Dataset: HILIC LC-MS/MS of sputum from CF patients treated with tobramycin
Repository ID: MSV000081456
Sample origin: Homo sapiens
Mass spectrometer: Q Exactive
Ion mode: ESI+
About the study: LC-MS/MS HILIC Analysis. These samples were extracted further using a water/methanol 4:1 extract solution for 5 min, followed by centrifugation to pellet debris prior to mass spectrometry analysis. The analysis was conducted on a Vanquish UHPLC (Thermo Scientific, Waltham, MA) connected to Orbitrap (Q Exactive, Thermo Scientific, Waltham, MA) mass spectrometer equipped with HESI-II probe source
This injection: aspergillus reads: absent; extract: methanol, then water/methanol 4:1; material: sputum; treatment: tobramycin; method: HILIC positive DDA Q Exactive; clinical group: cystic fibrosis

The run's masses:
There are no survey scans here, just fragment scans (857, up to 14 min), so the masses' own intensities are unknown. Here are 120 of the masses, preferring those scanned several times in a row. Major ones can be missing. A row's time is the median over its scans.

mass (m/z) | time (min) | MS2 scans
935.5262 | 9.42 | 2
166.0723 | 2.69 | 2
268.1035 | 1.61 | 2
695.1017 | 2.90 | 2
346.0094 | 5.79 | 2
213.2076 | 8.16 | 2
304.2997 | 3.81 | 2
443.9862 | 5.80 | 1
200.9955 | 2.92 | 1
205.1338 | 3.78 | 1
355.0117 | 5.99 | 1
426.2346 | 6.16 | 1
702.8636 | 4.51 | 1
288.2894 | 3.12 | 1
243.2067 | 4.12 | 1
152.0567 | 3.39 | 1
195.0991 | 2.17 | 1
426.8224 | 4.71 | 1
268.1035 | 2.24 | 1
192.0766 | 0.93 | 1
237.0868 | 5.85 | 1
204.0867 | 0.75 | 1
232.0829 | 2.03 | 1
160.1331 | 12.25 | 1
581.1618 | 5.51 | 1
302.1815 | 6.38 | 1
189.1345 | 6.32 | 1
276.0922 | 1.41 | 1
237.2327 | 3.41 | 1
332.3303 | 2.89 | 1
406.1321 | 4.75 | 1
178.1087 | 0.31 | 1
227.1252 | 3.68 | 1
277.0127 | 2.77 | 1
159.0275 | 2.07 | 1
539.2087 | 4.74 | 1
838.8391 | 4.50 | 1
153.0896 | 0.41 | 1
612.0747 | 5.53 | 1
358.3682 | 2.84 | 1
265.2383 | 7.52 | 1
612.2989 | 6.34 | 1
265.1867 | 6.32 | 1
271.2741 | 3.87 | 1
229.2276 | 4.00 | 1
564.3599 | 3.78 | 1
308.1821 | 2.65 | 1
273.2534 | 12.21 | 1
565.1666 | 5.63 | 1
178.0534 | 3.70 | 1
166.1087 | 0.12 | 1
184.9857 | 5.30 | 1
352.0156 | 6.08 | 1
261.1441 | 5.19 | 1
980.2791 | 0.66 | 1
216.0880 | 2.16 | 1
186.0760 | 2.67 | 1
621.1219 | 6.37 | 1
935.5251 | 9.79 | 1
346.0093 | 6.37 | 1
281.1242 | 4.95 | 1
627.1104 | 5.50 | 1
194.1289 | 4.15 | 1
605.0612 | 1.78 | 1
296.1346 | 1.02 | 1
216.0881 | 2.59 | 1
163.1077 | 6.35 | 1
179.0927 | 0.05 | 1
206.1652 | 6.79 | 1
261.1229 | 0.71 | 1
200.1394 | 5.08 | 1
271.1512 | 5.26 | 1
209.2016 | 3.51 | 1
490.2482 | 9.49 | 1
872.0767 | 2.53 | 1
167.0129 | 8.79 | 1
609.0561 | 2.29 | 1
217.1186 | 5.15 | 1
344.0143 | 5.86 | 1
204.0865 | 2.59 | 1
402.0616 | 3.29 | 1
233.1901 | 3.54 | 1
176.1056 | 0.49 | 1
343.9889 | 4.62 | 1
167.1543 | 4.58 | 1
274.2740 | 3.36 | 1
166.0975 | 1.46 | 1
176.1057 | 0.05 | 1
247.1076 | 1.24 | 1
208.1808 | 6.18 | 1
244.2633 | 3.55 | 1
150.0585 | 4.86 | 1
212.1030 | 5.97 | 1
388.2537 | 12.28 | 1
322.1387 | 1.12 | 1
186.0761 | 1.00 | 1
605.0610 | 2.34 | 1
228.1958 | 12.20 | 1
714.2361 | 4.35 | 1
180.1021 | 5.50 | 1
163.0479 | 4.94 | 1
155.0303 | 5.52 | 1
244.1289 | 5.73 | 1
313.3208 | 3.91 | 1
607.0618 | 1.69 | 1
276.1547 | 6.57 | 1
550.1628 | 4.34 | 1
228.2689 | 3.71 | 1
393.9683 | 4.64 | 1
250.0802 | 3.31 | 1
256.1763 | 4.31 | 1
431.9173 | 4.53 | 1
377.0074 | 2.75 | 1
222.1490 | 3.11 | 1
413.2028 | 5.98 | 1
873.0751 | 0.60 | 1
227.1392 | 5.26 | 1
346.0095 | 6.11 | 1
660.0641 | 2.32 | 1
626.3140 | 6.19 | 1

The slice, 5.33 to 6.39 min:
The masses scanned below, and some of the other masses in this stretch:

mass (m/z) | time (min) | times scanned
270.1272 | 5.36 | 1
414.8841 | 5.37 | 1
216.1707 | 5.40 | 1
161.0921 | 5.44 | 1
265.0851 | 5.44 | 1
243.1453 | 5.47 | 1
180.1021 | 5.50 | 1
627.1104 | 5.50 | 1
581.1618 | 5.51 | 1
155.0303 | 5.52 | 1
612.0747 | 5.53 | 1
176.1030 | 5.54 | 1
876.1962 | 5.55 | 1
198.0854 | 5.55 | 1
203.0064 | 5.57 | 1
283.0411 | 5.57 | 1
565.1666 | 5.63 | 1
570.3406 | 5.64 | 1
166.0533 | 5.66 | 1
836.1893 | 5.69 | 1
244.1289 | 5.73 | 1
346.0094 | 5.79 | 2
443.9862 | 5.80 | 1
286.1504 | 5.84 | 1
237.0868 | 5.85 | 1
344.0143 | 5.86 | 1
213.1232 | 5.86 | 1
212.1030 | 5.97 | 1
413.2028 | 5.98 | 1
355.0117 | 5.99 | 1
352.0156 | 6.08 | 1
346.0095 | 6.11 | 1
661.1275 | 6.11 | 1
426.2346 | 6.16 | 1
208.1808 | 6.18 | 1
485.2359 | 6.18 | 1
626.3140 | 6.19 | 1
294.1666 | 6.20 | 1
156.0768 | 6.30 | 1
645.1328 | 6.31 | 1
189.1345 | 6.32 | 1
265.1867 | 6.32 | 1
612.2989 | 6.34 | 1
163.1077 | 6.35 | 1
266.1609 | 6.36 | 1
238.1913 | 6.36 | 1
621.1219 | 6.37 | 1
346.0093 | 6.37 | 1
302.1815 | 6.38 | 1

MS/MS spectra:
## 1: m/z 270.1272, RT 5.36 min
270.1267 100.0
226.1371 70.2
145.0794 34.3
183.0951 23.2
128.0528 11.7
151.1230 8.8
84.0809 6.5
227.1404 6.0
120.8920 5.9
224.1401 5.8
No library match. Formula candidates: C12H20N3O2S+ 0.80. The first would be C12H19N3O2S as [M+H]+. Assuming C12H20N3O2S+: assigned product ions: 226.1371 C11H20N3S+, 224.1401 C11H18N3O2+, 183.0951 C9H15N2S+, 151.1230 C9H15N2+, 145.0794 C6H13N2S+, 128.0528 C6H10NS+, 84.0809 C5H10N+. Precursor loses CO2 to 226.1371.

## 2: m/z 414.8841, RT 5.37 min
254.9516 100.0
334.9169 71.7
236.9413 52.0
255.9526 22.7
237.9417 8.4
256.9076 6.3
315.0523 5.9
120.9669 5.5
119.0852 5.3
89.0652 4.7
Likely inorganic or metal-containing ion. (p = 0.80)

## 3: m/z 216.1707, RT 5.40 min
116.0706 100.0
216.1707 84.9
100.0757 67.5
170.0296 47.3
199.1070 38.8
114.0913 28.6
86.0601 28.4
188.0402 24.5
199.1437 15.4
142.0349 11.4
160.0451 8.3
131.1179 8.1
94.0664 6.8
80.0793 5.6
Tentative composition C10H22N3O2+. (p = 0.88).
Fragment ions:
  86.0601 C4H8NO+ (C6H14N2O lost)
  100.0757 C5H10NO+ (C5H12N2O lost)
  114.0913 C6H12NO+ (C4H10N2O lost)
  116.0706 C5H10NO2+ (C5H12N2 lost)
  131.1179 C6H15N2O+ (C4H7NO lost)
  199.1437 C10H19N2O2+ (NH3 lost)
  216.1707 precursor

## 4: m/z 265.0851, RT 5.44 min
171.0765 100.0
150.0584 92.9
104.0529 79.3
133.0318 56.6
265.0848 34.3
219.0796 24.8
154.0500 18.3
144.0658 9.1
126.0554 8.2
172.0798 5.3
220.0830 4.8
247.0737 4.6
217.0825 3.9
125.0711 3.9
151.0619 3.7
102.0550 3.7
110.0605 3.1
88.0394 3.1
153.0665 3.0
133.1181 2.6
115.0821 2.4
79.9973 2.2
Likely CSCCC(NC(=O)CC(N)C(=O)O)C(=O)O (C9H16N2O5S, [M+H]+). (p = 0.77).
Fragment ions:
  104.0529 C4H10NS+ (C5H7NO5 lost)
  126.0554 C6H8NO2+ (C3H9NO3S lost)
  133.0318 C5H9O2S+ (piece *C(CCSC)C(=O)O)
  144.0658 C6H10NO3+ (C3H7NO2S lost)
  150.0584 C5H12NO2S+ (piece *NC(CCSC)C(=O)O)
  154.0500 C7H8NO3+
  171.0765 C7H11N2O3+ (C2H6O2S lost)
  219.0796 C8H15N2O3S+ (CH2O2 lost)
  247.0737 C9H15N2O4S+ (H2O lost)
  265.0848 precursor
Possible structures for C9H16N2O5S [M+H]+ (probability):
  CSCCC(NC(=O)CC(N)C(=O)O)C(=O)O, p=0.77
  something else, p=0.23

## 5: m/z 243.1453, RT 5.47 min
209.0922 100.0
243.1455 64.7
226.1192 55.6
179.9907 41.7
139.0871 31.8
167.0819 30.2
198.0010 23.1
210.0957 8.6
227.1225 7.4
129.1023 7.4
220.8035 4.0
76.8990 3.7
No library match. No confident formula. Precursor loses NH3 to 226.1192. Low-mass fragments fit 167.0819 C8H11N2O2+, 139.0871 C7H11N2O+, 129.1023 C6H13N2O+.

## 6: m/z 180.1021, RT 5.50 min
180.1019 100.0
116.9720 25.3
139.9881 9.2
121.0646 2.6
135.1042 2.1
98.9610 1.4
Likely inorganic or metal-containing ion. (p = 0.80)

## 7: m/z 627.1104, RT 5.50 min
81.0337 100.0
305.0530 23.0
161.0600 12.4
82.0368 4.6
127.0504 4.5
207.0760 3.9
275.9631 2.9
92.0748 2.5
Likely formula C20H28N4O15P2 ([M+H]+, ion C20H29N4O15P2+). (p = 0.94). Class: Pyrimidine nucleotides.
Fragment ions:
  81.0337 C5H5O+
  127.0504 C5H7N2O2+
Possible structures for C20H28N4O15P2 [M+H]+ (probability):
  Cc1cn(C2CC(O)C(COP(=O)(O)OC3CC(n4cc(C)c(=O)[nH]c4=O)OC3COP(=O)(O)O)O2)c(=O)[nH]c1=O, p=0.22
  Cc1cn(C2CC(OP(=O)(O)O)C(COP(=O)(O)OC3CC(n4cc(C)c(=O)[nH]c4=O)OC3CO)O2)c(=O)[nH]c1=O, p=0.06
  Cc1cn(C2CC(O)C(COP(=O)(O)OP(=O)(O)OCC3OC(n4cc(C)c(=O)[nH]c4=O)CC3O)O2)c(=O)[nH]c1=O, p=0.04
  Cc1cn(C2CC(O)C(COP(=O)(O)OC3OC(n4cc(C)c(=O)[nH]c4=O)CC3COP(=O)(O)O)O2)c(=O)[nH]c1=O, p=0.04
  something else, p=0.64

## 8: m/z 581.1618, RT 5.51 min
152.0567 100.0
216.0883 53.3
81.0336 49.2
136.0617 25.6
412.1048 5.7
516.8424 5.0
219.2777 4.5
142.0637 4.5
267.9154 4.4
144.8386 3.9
Likely formula C20H25N10O9P ([M+H]+, ion C20H26N10O9P+). (p = 0.81). Class: Purine nucleotides.
Fragment ions:
  81.0336 C5H5O+
  136.0617 C5H6N5+
  142.0637 C3H13NO3P+
  152.0567 C5H6N5O+
  216.0883 C10H10N5O+
Possible structures for C20H25N10O9P [M+H]+ (probability):
  Nc1nc2c(ncn2C2CC(O)C(COP(=O)(O)OC3CC(n4cnc5c(N)ncnc54)OC3CO)O2)c(=O)[nH]1, p=0.25
  Nc1nc2c(ncn2C2CC(O)C(COP(=O)(O)OCC3OC(n4cnc5c(N)ncnc54)CC3O)O2)c(=O)[nH]1, p=0.20
  Nc1nc2c(ncn2C2CC(OP(=O)(O)OCC3OC(n4cnc5c(N)ncnc54)CC3O)C(CO)O2)c(=O)[nH]1, p=0.06
  Nc1nc2c(ncn2C2OC(CO)CC2OP(=O)(O)OCC2OC(n3cnc4c(N)ncnc43)CC2O)c(=O)[nH]1, p=0.04
  something else, p=0.45

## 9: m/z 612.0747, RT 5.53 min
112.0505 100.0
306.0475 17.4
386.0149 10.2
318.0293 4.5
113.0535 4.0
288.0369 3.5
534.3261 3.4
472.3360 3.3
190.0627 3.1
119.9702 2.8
Tentative composition C18H24N5O15P2+. (p = 0.76). Class: Pyrimidine nucleotides.
Fragment ions:
  112.0505 C4H6N3O+
Possible structures for C18H23N5O15P2 [M+H]+ (probability):
  Nc1ccn(C2OC3COP(=O)(O)OC4C(COP(=O)(O)OC3C2O)OC(n2ccc(=O)[nH]c2=O)C4O)c(=O)n1, p=0.22
  something else, p=0.78

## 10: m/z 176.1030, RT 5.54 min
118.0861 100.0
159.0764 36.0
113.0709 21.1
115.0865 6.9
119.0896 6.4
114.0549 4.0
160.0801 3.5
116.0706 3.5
Likely Citrulline, NC(=O)NCCCC(N)C(=O)O (C6H13N3O3, [M+H]+). (p = 0.86). Class: Carboxylic acids and derivatives.
Fragment ions:
  113.0709 C5H9N2O+ (CH5NO2 lost)
  114.0549 C5H8NO2+ (CH6N2O lost)
  115.0865 C5H11N2O+ (CH3NO2 lost)
  118.0861 C5H12NO2+ (piece *CCCC(N)C(=O)O)
  159.0764 C6H11N2O3+ (NH3 lost)
Possible structures for C6H13N3O3 [M+H]+ (probability):
  Citrulline, NC(=O)NCCCC(N)C(=O)O, p=0.86
  something else, p=0.14

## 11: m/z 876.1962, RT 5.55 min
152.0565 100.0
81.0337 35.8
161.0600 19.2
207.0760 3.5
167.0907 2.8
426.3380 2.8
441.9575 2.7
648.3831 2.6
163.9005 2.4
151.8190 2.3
Tentative composition C30H40N9O18P2+. (p = 0.83). Class: Pyrimidine nucleotides.
Fragment ions:
  81.0337 C5H5O+
  152.0565 C5H6N5O+

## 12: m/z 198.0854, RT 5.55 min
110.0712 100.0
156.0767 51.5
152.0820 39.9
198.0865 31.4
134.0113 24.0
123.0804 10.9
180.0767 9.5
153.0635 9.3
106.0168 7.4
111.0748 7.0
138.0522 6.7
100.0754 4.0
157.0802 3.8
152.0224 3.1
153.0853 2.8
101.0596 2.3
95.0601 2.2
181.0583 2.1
Comes out with scan 10, and together they fit one molecule, C6H13N3O3, as [M+H]+ there and [M+Na]+ here. [M+Na]+ of C6H13N3O3; best candidate, uncertain: Citrulline, NC(=O)NCCCC(N)C(=O)O. This scan alone may not settle the call. (p = 0.68).
Fragment ions:
  110.0712 C5H8N3+
  138.0522 C5H9NNaO2+ (CH4N2O lost)
  153.0635 C5H10N2NaO2+ (CH3NO lost)
  156.0767 C6H10N3O2+
  198.0865 precursor
Possible structures for C6H13N3O3 [M+Na]+ (probability):
  Citrulline, NC(=O)NCCCC(N)C(=O)O, p=0.68
  something else, p=0.32

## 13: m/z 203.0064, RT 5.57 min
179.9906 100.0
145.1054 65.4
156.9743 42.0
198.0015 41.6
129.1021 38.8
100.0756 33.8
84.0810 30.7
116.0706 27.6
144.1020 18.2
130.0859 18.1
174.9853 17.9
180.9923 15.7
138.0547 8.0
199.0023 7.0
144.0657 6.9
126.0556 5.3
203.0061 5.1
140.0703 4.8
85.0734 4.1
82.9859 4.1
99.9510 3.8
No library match. No confident formula.

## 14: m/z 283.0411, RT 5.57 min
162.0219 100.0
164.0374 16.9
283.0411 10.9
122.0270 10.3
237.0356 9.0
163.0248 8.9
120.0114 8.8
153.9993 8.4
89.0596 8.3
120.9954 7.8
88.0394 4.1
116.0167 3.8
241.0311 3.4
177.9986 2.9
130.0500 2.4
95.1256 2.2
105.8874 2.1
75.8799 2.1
Likely n-monoacetylcystine, CC(=O)NC(CSSCC(N)C(=O)O)C(=O)O (C8H14N2O5S2, [M+H]+). (p = 0.73). Class: Carboxylic acids and derivatives.
Fragment ions:
  88.0394 C3H6NO2+ (C5H9NO3S2 lost)
  89.0596 C4H9O2+ (C4H6N2O3S2 lost)
  120.0114 C3H6NO2S+ (C5H9NO3S lost)
  120.9954 C3H5O3S+ (C5H10N2O2S lost)
  122.0270 C3H8NO2S+ (C5H7NO3S lost)
  153.9993 C3H8NO2S2+ (C5H7NO3 lost)
  162.0219 C5H8NO3S+ (piece *SCC(NC(C)=O)C(=O)O)
  164.0374 C5H10NO3S+ (piece *SCC(NC(C)=O)C(=O)O)
  237.0356 C7H13N2O3S2+ (CH2O2 lost)
  283.0411 precursor
Possible structures for C8H14N2O5S2 [M+H]+ (probability):
  n-monoacetylcystine, CC(=O)NC(CSSCC(N)C(=O)O)C(=O)O, p=0.73
  something else, p=0.27

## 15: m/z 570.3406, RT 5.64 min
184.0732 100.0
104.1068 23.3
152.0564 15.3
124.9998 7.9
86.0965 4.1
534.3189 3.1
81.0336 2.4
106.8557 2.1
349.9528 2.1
A weak lead: LPC 18:1;O3, C26H52NO10P, [M+H]+. (p = 0.93).
Fragment ions:
  86.0965 C5H12N+
  104.1068 C5H14NO+
  124.9998 C2H6O4P+
  184.0732 C5H15NO4P+

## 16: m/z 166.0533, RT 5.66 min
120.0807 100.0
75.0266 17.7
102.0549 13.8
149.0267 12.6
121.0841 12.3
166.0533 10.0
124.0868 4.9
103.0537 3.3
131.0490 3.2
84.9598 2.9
Tentative composition C5H12NO3S+. Some main peaks are unassigned, so the spectrum may be mixed.

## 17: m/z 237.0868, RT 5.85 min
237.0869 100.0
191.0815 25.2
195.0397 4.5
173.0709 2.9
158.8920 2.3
Likely formula C11H12N2O4 ([M+H]+, ion C11H13N2O4+). (p = 0.88).
Fragment ions:
  173.0709 C10H9N2O+ (CH2O2 + H2O lost)
  191.0815 C10H11N2O2+ (CH2O2 lost)
  195.0397 C8H7N2O4+ (C3H6 lost)
  237.0869 precursor
Possible structures for C11H12N2O4 [M+H]+ (probability):
  1-(4-nitrophenyl)pyrrolidine-2-carboxylic acid, O=C(O)C1CCCN1c1ccc([N+](=O)[O-])cc1, p=0.24
  something else, p=0.76

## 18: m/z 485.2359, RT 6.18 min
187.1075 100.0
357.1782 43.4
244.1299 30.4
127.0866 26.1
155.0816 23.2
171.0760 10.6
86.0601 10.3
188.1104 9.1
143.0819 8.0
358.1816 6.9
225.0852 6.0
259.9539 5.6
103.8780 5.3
Likely formula C20H32N6O8 ([M+H]+, ion C20H33N6O8+). (p = 0.90). Class: Polypeptides.
Fragment ions:
  86.0601 C4H8NO+
  127.0866 C6H11N2O+
  143.0819 C6H11N2O2+
  155.0816 C7H11N2O2+
  171.0760 C7H11N2O3+
  187.1075 C8H15N2O3+
  244.1299 C10H18N3O4+

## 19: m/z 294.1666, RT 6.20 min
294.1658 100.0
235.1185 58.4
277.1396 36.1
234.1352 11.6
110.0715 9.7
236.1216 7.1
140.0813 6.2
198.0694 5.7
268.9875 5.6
Likely formula C12H19N7O2 ([M+H]+, ion C12H20N7O2+). (p = 0.79).
Fragment ions:
  110.0715 C5H8N3+ (C7H12N4O2 lost)
  140.0813 C6H10N3O+ (C6H10N4O lost)
  234.1352 C11H16N5O+ (CH4N2O lost)
  235.1185 C11H15N4O2+ (CH5N3 lost)
  277.1396 C12H17N6O2+ (NH3 lost)
  294.1658 precursor
Possible structures for C12H19N7O2 [M+H]+ (probability):
  N=C(N)NCCCC1NC(=O)C(Cc2cnc[nH]2)NC1=O (in silico), p=0.20
  something else, p=0.80

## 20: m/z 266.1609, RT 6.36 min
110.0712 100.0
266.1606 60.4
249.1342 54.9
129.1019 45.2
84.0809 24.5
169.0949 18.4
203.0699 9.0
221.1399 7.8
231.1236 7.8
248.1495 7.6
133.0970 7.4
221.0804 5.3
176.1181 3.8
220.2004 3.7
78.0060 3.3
Likely formula C12H19N5O2 ([M+H]+, ion C12H20N5O2+). (p = 0.74). Class: Carboxylic acids and derivatives.
Fragment ions:
  84.0809 C5H10N+ (C7H10N4O2 lost)
  110.0712 C5H8N3+ (C7H12N2O2 lost)
  129.1019 C6H13N2O+ (C6H7N3O lost)
  133.0970 C5H13N2O2+ (C7H7N3 lost)
  169.0949 C6H11N5O+•
  231.1236 C12H15N4O+ (H2O + NH3 lost)
  248.1495 C12H18N5O+ (H2O lost)
  249.1342 C12H17N4O2+ (NH3 lost)
  266.1606 precursor
Possible structures for C12H19N5O2 [M+H]+ (probability):
  NCCCCC1NC(=O)C(Cc2cnc[nH]2)NC1=O (in silico), p=0.15
  something else, p=0.85

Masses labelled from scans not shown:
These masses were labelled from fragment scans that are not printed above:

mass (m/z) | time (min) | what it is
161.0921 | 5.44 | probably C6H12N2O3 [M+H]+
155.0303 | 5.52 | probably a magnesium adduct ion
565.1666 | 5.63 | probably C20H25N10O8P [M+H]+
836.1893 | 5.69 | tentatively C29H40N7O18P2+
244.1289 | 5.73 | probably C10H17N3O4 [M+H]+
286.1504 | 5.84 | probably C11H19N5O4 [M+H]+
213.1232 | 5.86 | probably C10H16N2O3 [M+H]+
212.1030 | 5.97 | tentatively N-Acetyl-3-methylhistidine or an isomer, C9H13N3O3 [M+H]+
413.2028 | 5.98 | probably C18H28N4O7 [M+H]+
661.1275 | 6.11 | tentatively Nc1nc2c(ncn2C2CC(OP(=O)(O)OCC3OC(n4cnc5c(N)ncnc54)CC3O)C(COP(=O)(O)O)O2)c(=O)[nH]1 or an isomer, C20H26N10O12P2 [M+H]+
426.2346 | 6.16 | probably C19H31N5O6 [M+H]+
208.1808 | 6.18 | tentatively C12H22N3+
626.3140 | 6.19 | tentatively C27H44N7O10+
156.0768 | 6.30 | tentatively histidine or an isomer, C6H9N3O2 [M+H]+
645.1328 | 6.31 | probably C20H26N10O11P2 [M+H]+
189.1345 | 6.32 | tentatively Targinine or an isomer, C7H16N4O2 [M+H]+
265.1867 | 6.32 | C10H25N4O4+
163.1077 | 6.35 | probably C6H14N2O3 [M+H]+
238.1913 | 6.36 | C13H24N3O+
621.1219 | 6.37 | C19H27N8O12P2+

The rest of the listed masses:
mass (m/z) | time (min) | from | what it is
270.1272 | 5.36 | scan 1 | unknown
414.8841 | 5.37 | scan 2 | probably an inorganic or metal-containing ion
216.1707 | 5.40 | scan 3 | tentatively C10H22N3O2+
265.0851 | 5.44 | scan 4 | likely CSCCC(NC(=O)CC(N)C(=O)O)C(=O)O, C9H16N2O5S [M+H]+
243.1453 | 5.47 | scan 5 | unknown
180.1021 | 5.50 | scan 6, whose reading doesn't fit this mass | unknown
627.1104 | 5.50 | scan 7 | probably C20H28N4O15P2 [M+H]+
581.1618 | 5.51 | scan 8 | probably C20H25N10O9P [M+H]+
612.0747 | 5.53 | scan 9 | tentatively C18H24N5O15P2+
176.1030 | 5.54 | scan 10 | likely Citrulline, C6H13N3O3 [M+H]+
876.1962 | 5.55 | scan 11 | tentatively C30H40N9O18P2+
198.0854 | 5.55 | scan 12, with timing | probably [M+Na]+ of the molecule that gives 176.1030 (likely Citrulline)
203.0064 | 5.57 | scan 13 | unknown
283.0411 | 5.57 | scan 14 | likely n-monoacetylcystine, C8H14N2O5S2 [M+H]+
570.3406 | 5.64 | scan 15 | tentatively LPC 18:1;O3, C26H52NO10P [M+H]+
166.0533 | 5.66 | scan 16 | tentatively C5H12NO3S+ (the spectrum may be mixed)
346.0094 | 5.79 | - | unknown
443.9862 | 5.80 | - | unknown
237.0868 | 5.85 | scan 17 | probably C11H12N2O4 [M+H]+
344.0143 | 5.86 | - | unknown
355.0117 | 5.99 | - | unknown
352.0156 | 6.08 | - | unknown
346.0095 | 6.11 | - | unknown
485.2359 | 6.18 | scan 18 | probably C20H32N6O8 [M+H]+
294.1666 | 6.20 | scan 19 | probably C12H19N7O2 [M+H]+
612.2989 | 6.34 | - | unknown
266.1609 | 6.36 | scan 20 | probably C12H19N5O2 [M+H]+
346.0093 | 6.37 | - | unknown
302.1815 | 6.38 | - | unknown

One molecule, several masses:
- At 5.54 min, 2 masses probably come from one molecule, likely Citrulline (C6H13N3O3): 176.1030 [M+H]+ and 198.0854 [M+Na]+.